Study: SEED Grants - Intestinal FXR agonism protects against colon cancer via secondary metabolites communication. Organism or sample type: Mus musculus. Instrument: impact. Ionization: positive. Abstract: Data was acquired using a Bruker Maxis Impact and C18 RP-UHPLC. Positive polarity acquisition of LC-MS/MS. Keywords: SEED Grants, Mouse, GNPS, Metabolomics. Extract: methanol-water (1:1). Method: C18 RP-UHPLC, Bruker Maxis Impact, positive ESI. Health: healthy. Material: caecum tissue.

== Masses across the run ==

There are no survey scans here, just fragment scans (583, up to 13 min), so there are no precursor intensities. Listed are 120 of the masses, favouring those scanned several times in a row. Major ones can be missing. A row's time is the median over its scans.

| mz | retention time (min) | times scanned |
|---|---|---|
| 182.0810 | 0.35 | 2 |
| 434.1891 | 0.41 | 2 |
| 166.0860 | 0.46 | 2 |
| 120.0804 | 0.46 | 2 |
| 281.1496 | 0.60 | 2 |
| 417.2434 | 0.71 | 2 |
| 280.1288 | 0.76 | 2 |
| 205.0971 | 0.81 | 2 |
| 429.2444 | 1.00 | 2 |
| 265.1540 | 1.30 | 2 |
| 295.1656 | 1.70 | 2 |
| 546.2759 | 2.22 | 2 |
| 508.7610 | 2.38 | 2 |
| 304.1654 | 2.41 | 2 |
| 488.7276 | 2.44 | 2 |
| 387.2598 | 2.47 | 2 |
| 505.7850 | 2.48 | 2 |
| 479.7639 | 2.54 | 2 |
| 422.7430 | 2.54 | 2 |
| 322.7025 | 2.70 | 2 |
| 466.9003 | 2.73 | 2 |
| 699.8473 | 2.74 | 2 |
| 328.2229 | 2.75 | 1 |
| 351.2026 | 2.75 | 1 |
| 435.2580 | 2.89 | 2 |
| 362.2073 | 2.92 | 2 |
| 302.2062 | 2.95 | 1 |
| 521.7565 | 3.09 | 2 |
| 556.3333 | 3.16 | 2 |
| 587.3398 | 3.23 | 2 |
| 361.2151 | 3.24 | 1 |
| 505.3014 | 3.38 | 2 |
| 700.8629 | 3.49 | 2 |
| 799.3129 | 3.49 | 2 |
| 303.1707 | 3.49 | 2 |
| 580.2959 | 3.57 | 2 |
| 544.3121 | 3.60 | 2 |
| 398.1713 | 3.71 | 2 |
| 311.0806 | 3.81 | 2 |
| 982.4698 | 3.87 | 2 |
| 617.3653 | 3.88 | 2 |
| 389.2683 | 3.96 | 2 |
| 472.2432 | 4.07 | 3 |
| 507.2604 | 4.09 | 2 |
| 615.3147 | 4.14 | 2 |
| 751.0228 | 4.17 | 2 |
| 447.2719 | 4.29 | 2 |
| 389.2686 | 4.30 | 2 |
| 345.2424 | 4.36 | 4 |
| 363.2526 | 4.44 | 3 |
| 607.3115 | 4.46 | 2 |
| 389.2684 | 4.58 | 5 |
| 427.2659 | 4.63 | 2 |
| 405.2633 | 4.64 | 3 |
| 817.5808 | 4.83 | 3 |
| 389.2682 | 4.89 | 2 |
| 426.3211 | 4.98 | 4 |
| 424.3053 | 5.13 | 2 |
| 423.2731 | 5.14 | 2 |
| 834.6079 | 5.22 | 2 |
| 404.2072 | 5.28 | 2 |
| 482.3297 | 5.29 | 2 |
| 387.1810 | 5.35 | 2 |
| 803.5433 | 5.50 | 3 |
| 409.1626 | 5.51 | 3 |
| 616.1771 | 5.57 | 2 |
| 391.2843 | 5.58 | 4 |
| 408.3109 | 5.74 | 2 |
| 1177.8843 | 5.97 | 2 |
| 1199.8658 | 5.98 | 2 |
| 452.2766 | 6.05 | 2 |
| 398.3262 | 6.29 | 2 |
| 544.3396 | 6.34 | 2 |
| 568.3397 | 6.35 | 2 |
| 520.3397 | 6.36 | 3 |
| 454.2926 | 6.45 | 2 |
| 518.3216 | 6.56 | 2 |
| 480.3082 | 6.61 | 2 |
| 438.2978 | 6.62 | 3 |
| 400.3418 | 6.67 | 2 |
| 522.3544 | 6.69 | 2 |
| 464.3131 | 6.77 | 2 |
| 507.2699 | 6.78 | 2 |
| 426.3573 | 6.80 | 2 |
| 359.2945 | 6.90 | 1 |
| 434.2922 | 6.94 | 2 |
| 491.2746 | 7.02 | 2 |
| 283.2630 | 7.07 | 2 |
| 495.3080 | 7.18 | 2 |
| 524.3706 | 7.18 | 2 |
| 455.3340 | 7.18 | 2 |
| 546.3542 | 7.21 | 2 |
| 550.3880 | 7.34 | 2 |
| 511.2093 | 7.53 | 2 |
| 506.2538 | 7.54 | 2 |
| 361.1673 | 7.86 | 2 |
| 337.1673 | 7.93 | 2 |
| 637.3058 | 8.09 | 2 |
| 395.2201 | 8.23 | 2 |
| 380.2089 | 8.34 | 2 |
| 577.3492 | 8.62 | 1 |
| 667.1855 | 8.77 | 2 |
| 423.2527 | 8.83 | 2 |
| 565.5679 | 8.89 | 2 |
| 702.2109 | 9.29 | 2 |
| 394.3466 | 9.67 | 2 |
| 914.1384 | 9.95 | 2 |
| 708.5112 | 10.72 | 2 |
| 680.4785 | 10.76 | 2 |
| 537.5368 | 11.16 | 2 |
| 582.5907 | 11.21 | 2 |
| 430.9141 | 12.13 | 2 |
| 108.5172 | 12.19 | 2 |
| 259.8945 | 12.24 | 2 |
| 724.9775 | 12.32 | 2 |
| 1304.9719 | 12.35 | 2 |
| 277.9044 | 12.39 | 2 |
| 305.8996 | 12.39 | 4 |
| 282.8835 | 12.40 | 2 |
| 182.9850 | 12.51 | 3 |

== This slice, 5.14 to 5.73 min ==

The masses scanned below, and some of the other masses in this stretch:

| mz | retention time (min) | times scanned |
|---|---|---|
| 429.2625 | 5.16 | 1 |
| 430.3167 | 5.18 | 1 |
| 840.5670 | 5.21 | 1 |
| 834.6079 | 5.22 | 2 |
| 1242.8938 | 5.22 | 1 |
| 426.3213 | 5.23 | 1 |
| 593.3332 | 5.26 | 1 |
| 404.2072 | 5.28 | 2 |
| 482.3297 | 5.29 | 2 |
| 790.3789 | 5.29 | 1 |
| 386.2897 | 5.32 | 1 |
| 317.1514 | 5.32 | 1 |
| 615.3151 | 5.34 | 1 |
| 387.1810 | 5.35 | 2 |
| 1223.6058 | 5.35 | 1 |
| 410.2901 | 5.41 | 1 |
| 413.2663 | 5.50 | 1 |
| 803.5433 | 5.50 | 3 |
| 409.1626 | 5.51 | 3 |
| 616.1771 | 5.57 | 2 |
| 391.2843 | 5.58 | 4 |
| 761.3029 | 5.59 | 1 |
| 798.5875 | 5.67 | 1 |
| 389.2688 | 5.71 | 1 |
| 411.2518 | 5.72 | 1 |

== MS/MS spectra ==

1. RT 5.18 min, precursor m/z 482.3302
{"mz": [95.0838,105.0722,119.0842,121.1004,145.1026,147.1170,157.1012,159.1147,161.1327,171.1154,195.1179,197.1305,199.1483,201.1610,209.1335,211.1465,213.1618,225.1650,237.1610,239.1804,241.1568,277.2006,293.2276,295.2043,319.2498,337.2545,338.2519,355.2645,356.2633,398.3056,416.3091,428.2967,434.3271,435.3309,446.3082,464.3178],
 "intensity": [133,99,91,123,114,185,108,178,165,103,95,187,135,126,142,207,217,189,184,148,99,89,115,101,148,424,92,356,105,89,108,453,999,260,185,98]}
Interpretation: Composition C27H48NO4S+; not identified further. This scan alone may not settle the call.

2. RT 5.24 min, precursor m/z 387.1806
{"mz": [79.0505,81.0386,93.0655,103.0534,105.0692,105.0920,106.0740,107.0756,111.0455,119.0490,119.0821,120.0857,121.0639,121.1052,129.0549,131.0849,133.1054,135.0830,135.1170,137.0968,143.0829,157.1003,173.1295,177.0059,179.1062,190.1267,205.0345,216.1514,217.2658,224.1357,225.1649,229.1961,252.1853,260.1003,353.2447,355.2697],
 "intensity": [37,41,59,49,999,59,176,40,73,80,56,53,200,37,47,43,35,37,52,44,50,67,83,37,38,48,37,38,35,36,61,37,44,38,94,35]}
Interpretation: Likely Cc1ccc(C2OC3COC(c4ccc(C)cc4)OC3C(C(O)CO)O2)cc1 (C22H26O6, [M+H]+).
Assigned peaks: m/z 157.1003 C12H13+ | m/z 137.0968 C9H13O+ | m/z 135.1170 C10H15+ | m/z 131.0849 C10H11+ | m/z 129.0549 C6H9O3+ | m/z 121.0639 C8H9O+ | m/z 119.0490 C8H7O+ | m/z 105.0692 C8H9+ | m/z 103.0534 C8H7+
Possible structures for C22H26O6 [M+H]+ (probability): Cc1ccc(C2OC3COC(c4ccc(C)cc4)OC3C(C(O)CO)O2)cc1 (70%) | something else (30%)

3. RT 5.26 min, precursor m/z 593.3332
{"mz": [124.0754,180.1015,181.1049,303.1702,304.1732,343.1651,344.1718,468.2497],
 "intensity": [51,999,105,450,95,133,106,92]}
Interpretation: Tentatively Urobilinogen, CCC1=C(C)C(Cc2[nH]c(Cc3[nH]c(CC4NC(=O)C(C)=C4CC)c(C)c3CCC(=O)O)c(CCC(=O)O)c2C)NC1=O (C33H44N4O6, [M+H]+). Likely class: Tetrapyrroles and derivatives.
Assigned peaks: m/z 344.1718 C19H24N2O4+• | m/z 343.1651 C19H23N2O4+ | m/z 303.1702 C17H23N2O3+ | m/z 180.1015 C10H14NO2+ | m/z 124.0754 C7H10NO+
Possible structures for C33H44N4O6 [M+H]+ (probability): Urobilinogen, CCC1=C(C)C(Cc2[nH]c(Cc3[nH]c(CC4NC(=O)C(C)=C4CC)c(C)c3CCC(=O)O)c(CCC(=O)O)c2C)NC1=O (65%) | CCC1=C(C)C(Cc2[nH]c(Cc3[nH]c(CC4NC(=O)C(CC)=C4C)c(C)c3CCC(=O)O)c(CCC(=O)O)c2C)NC1=O (6%) | something else (29%)

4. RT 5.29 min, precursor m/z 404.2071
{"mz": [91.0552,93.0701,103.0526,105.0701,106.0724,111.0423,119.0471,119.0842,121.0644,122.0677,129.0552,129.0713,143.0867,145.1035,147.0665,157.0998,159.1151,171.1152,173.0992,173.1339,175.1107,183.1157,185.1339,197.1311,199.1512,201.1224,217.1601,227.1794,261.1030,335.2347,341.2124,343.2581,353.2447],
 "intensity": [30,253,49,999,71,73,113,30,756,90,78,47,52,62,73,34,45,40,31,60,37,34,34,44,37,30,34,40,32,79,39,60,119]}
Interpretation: Elutes with scan 2, and together they fit one molecule, C22H26O6, as [M+H]+ there and [M+NH4]+ here. So this ion is probably C22H30NO6+.
Assigned peaks: m/z 227.1794 C17H23+ | m/z 129.0552 C6H9O3+ | m/z 121.0644 C8H9O+ | m/z 105.0701 C8H9+ | m/z 93.0701 C7H9+

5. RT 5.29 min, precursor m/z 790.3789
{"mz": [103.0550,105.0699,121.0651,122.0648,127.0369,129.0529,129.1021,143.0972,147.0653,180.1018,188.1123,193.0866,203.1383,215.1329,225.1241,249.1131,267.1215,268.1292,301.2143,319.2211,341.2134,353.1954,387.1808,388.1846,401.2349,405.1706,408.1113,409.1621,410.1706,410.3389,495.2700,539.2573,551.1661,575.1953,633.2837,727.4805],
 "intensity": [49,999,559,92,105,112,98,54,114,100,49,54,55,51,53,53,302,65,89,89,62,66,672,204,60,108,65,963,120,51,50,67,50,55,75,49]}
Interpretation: Comes out with scan 2, and the two masses fit one molecule, C22H26O6, as [M+H]+ there and [2M+NH4]+ here. The ion is then C44H56NO12+.
Assigned peaks: m/z 410.1706 C24H26O6+• | m/z 405.1706 C28H23NO2+• | m/z 387.1808 C22H27O6+ | m/z 353.1954 C19H29O6+ | m/z 267.1215 C14H19O5+ | m/z 180.1018 C10H14NO2+ | m/z 147.0653 C6H11O4+ | m/z 121.0651 C8H9O+ | m/z 105.0699 C8H9+ | m/z 103.0550 C8H7+

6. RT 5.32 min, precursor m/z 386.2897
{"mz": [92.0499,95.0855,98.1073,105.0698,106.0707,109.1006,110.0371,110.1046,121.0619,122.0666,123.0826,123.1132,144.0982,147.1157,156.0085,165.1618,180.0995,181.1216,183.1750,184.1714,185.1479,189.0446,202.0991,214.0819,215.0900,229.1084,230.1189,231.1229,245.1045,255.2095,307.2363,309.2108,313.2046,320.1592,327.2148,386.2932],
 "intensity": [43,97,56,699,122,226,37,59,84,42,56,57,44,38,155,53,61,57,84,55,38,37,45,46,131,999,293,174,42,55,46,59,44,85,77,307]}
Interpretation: Tentative composition C21H40NO5+. The call may need more than this one scan.

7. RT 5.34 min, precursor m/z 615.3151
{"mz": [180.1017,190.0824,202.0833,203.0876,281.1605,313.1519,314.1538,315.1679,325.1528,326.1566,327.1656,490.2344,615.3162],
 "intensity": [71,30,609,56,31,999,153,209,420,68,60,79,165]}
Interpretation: Comes out with scan 3, and together they fit one molecule, C33H44N4O6, as [M+H]+ there and [M+Na]+ here. Likely Urobilinogen, CCC1=C(C)C(Cc2[nH]c(Cc3[nH]c(CC4NC(=O)C(C)=C4CC)c(C)c3CCC(=O)O)c(CCC(=O)O)c2C)NC1=O (C33H44N4O6, [M+Na]+). Likely class: Tetrapyrroles and derivatives.
Assigned peaks: m/z 615.3162 precursor | m/z 327.1656 C14H23N4O5+ | m/z 325.1528 C17H22N2NaO3+ | m/z 315.1679 C16H24N2NaO3+ | m/z 313.1519 C16H22N2NaO3+ | m/z 202.0833 C10H13NNaO2+ | m/z 180.1017 C10H14NO2+
Possible structures for C33H44N4O6 [M+Na]+ (probability): Urobilinogen, CCC1=C(C)C(Cc2[nH]c(Cc3[nH]c(CC4NC(=O)C(C)=C4CC)c(C)c3CCC(=O)O)c(CCC(=O)O)c2C)NC1=O (71%) | CCC1=C(C)C(Cc2[nH]c(Cc3[nH]c(CC4NC(=O)C(CC)=C4C)c(C)c3CCC(=O)O)c(CCC(=O)O)c2C)NC1=O (8%) | something else (21%)

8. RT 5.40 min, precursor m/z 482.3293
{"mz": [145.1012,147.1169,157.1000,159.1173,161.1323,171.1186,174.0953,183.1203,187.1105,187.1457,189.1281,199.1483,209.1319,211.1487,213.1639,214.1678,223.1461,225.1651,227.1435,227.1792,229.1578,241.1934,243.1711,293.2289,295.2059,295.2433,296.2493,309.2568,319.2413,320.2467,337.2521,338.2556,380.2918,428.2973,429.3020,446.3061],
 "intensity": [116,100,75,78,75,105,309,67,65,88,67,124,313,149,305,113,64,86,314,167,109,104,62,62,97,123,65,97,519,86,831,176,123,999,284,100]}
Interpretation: Tentatively CSCCNC(=O)CCC(C)C1CCC2C3C(O)CC4CC(O)CCC4(C)C3CC(O)C12C (C27H47NO4S, [M+H]+). Likely class: Steroids and steroid derivatives.
Assigned peaks: m/z 428.2973 C27H42NOS+ loss of 3 H2O | m/z 380.2918 C23H40O4+• | m/z 337.2521 C24H33O+ | m/z 319.2413 C24H31+ | m/z 293.2289 C19H33S+ | m/z 229.1578 C16H21O+ | m/z 227.1792 C17H23+ | m/z 227.1435 C16H19O+ | m/z 213.1639 C16H21+ | m/z 211.1487 C16H19+ | m/z 209.1319 C16H17+ | m/z 199.1483 C15H19+ | m/z 187.1105 C13H15O+ | m/z 183.1203 C11H19S+ | m/z 174.0953 C8H16NOS+ | m/z 161.1323 C12H17+ | m/z 159.1173 C12H15+ | m/z 157.1000 C12H13+ | m/z 147.1169 C11H15+ | m/z 145.1012 C11H13+
Possible structures for C27H47NO4S [M+H]+ (probability): CSCCNC(=O)CCC(C)C1CCC2C3C(O)CC4CC(O)CCC4(C)C3CC(O)C12C (52%) | CSCCNC(=O)CCC(C)C1CCC2C3C(O)C(O)C4CC(O)CCC4(C)C3CCC12C (9%) | something else (39%)

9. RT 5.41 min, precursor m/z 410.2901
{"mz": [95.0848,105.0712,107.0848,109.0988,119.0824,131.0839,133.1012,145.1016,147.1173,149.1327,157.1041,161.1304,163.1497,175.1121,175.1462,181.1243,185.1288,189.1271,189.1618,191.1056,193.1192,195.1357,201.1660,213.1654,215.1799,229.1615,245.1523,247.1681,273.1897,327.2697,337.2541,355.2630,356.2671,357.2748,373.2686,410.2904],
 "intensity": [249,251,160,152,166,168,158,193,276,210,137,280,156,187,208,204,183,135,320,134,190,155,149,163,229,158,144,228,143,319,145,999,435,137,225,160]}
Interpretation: Composition C23H40NO5+; not identified further. Much of the strong signal is not assigned to this ion.

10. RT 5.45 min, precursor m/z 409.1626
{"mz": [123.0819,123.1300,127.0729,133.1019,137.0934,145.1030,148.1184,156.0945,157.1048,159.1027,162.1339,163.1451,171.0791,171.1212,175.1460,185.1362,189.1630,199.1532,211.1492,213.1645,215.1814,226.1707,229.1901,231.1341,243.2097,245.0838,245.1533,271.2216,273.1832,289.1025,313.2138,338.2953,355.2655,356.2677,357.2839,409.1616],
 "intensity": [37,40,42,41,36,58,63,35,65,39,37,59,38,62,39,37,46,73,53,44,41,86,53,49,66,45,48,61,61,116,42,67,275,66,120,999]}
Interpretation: Tentative composition C22H26NaO6+. This scan alone may not settle the call.

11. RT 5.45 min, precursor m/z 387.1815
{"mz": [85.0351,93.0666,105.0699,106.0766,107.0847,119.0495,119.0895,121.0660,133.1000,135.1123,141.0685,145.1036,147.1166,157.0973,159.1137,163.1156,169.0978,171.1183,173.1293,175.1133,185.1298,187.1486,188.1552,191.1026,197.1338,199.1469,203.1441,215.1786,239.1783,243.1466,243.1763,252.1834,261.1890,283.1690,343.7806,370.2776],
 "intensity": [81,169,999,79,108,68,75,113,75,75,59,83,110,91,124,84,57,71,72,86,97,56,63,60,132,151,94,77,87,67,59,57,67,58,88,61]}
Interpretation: Likely formula C22H26O6 ([M+H]+, ion C22H27O6+). This scan alone may not settle the call.
Assigned peaks: m/z 283.1690 C19H23O2+ | m/z 239.1783 C18H23+ | m/z 215.1786 C16H23+ | m/z 199.1469 C15H19+ | m/z 187.1486 C14H19+ | m/z 147.1166 C11H15+ | m/z 133.1000 C10H13+ | m/z 119.0495 C8H7O+ | m/z 107.0847 C8H11+ | m/z 105.0699 C8H9+
Possible structures for C22H26O6 [M+H]+ (probability): Cc1ccc(C2OC3COC(c4ccc(C)cc4)OC3C(C(O)CO)O2)cc1 (36%) | Cc1cccc(C2OC3COC(c4cccc(C)c4)OC3C(C(O)CO)O2)c1 (6%) | Cc1ccc(C2OC3COC(c4ccccc4C)OC3C(C(O)CO)O2)cc1 (4%) | something else (54%)

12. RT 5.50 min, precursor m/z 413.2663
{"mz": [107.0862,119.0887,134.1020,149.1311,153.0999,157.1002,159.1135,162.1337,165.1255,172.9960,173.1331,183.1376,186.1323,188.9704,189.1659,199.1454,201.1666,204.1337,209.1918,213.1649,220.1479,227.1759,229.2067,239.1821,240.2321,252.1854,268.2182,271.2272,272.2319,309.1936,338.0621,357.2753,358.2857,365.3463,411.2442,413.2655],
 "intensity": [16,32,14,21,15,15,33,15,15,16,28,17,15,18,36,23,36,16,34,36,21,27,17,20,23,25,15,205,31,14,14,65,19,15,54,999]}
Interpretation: Tentative composition C24H38NaO4+.
Assigned peaks: m/z 413.2655 precursor | m/z 357.2753 C22H38NaO2+ loss of C2O2 | m/z 271.2272 C16H31O3+ | m/z 183.1376 C11H19O2+ | m/z 173.1331 C13H17+ | m/z 165.1255 C9H18NaO+ | m/z 157.1002 C12H13+ | m/z 107.0862 C8H11+
Possible structures for C24H38O4 [M+Na]+ (probability): 3a,7k-chenodeoxy-cholic-acid, CC(CCC(=O)O)C1CCC2C3C(=O)CC4CC(O)CCC4(C)C3CCC12C (28%) | Apocholic acid, CC(CCC(=O)O)C1CCC2=C3CCC4CC(O)CCC4(C)C3CC(O)C21C (12%) | CC(CCC(=O)O)C1CCC2C3CC(=O)C4CC(O)CCC4(C)C3CCC12C (3%) | something else (57%)

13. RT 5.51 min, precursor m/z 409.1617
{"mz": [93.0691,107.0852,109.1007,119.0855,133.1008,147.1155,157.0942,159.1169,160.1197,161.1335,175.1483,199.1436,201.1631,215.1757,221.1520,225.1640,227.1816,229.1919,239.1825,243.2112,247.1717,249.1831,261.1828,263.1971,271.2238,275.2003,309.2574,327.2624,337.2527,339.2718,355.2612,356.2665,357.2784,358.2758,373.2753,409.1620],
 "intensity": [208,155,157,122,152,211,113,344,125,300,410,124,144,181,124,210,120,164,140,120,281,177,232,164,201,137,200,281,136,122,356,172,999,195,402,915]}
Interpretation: Tentative composition C22H26NaO6+.

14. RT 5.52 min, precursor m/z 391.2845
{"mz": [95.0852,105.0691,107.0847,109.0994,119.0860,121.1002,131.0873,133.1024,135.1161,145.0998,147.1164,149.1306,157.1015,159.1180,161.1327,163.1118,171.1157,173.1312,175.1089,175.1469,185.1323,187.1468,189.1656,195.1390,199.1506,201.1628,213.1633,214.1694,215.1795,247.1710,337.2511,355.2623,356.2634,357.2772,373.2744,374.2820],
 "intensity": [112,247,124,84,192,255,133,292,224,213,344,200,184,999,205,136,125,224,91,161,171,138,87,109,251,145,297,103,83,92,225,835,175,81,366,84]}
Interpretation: Composition C24H39O4+; not identified further. Likely class: Steroids and steroid derivatives. May be an in-source fragment.
Assigned peaks: m/z 373.2744 C24H37O3+ loss of H2O | m/z 355.2623 C24H35O2+ loss of 2 H2O | m/z 337.2511 C24H33O+ loss of 3 H2O | m/z 215.1795 C16H23+ | m/z 213.1633 C16H21+ | m/z 201.1628 C15H21+ | m/z 187.1468 C14H19+ | m/z 185.1323 C14H17+ | m/z 175.1469 C13H19+ | m/z 171.1157 C13H15+ | m/z 163.1118 C11H15O+ | m/z 161.1327 C12H17+ | m/z 157.1015 C12H13+ | m/z 147.1164 C11H15+ | m/z 135.1161 C10H15+ | m/z 121.1002 C9H13+ | m/z 119.0860 C9H11+ | m/z 107.0847 C8H11+ | m/z 105.0691 C8H9+ | m/z 95.0852 C7H11+

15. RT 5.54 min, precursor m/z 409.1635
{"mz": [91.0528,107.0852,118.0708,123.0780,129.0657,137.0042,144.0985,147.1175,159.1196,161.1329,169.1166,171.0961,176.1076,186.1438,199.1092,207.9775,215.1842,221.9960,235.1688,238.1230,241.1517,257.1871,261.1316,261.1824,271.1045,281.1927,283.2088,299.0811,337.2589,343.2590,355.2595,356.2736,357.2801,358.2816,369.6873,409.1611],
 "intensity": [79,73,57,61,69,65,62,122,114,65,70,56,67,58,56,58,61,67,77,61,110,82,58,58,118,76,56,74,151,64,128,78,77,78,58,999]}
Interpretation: Tentative composition C22H26NaO6+. This scan alone may not settle the call.

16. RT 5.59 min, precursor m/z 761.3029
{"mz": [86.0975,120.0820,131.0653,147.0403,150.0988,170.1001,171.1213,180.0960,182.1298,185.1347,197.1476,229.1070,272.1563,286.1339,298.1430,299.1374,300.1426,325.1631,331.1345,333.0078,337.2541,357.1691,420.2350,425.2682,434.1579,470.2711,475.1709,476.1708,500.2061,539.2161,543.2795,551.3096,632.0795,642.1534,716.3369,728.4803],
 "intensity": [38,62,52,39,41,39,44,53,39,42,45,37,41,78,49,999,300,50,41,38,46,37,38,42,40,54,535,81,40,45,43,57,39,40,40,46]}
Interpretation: Likely formula C39H44N4O12 ([M+H]+, ion C39H45N4O12+). Likely class: Tetrapyrroles and derivatives.
Assigned peaks: m/z 539.2161 C32H31N2O6+ | m/z 500.2061 C30H30NO6+ | m/z 476.1708 C27H26NO7+ | m/z 475.1709 C23H27N2O9+ | m/z 331.1345 C10H23N2O10+ | m/z 325.1631 C17H25O6+ | m/z 299.1374 C17H19N2O3+ | m/z 298.1430 C18H20NO3+ | m/z 286.1339 C19H16N3+
Possible structures for C39H44N4O12 [M+H]+ (probability): Bilirubin glucuronide, C=CC1=C(C)C(=Cc2[nH]c(Cc3[nH]c(C=C4NC(=O)C(C)=C4C=C)c(C)c3CCC(=O)O)c(CCC(=O)OC3OC(C(=O)O)C(O)C(O)C3O)c2C)NC1=O (23%) | mono(glucosyluronic acid)bilirubin, C=CC1=C(C)C(=Cc2[nH]c(Cc3[nH]c(C=C4NC(=O)C(C)=C4C=C)c(C)c3CCC(=O)OC3OC(C(=O)O)C(O)C(O)C3O)c(CCC(=O)O)c2C)NC1=O (16%) | C=CC1=C(C)C(=Cc2[nH]c(Cc3[nH]c(C=C4NC(=O)C(C)=C4C=C)c(C)c3CCC(=O)O)c(CCC(=O)OC3C(O)OC(C(=O)O)C(O)C3O)c2C)NC1=O (7%) | C=CC1=C(C)C(=CC2=NC(Cc3[nH]c(C=C4NC(=O)C(C)=C4C=C)c(C)c3CCC(=O)OC3OC(C(=O)O)C(O)C(O)C3O)C(CCC(=O)O)=C2C)NC1=O (6%) | C=CC1=C(C)C(=Cc2[nH]c(Cc3[nH]c(C=C4NC(=O)C(C)=C4C=C)c(C)c3CCC(=O)OC3C(O)C(O)OC(C(=O)O)C3O)c(CCC(=O)O)c2C)NC1=O (5%) | something else (43%)

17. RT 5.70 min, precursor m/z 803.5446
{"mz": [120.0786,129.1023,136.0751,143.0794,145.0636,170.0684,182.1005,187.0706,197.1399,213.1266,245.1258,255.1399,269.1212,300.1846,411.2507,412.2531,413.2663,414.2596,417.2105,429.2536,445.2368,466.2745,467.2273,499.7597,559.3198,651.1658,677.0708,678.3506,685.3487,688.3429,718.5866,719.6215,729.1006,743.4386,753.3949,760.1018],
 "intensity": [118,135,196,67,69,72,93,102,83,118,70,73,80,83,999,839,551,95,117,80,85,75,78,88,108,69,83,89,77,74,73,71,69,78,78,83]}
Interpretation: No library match. No confident formula. Fragments with one fitting formula: 136.0751 C8H10NO+, 129.1023 C6H13N2O+. Commonly read as 136.0751 (tyrosine immonium), though other structures fit.

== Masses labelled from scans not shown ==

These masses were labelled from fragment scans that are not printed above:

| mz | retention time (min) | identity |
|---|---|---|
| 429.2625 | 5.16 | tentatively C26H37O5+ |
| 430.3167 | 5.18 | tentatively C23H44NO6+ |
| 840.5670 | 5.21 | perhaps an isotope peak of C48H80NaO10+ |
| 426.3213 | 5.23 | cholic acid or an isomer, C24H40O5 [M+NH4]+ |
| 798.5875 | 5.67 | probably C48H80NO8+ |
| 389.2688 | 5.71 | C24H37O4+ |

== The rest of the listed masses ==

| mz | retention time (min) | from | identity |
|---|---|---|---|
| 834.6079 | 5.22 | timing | probably [2M+NH4]+ of the molecule that gives 426.3213 (cholic acid or an isomer) |
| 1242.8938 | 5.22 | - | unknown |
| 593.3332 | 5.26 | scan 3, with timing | probably [M+H]+ of the molecule that gives 615.3151 (likely Urobilinogen) |
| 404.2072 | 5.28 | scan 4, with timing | probably [M+NH4]+ of the molecule that gives 387.1810 (C22H26O6) |
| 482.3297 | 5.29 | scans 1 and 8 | tentatively CSCCNC(=O)CCC(C)C1CCC2C3C(O)CC4CC(O)CCC4(C)C3CC(O)C12C, C27H47NO4S [M+H]+ |
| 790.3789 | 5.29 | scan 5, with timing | probably [2M+NH4]+ of the molecule that gives 387.1810 (C22H26O6) |
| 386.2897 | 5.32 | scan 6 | tentatively C21H40NO5+ |
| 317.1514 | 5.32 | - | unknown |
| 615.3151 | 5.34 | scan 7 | likely Urobilinogen, C33H44N4O6 [M+Na]+ |
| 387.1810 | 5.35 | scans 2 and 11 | likely Cc1ccc(C2OC3COC(c4ccc(C)cc4)OC3C(C(O)CO)O2)cc1, C22H26O6 [M+H]+ |
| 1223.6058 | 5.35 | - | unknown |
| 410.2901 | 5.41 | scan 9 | probably C23H40NO5+ (the spectrum may be mixed) |
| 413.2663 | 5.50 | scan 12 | tentatively C24H38NaO4+ |
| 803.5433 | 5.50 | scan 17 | unknown |
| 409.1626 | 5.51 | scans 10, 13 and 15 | tentatively C22H26NaO6+ |
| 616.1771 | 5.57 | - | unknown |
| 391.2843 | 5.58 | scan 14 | C24H39O4+ |
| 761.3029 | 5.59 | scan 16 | probably C39H44N4O12 [M+H]+ |
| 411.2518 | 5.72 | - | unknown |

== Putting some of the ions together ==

- At 5.23 min, 2 masses probably come from one molecule, cholic acid or an isomer (C24H40O5): 426.3213 [M+NH4]+ and 834.6079 [2M+NH4]+.
- At 5.34 min, 2 masses probably come from one molecule, likely Urobilinogen (C33H44N4O6): 615.3151 [M+Na]+ and 593.3332 [M+H]+.
- At 5.35 min, 3 masses probably come from one molecule, likely Cc1ccc(C2OC3COC(c4ccc(C)cc4)OC3C(C(O)CO)O2)cc1 (C22H26O6): 387.1810 [M+H]+, 404.2072 [M+NH4]+ and 790.3789 [2M+NH4]+.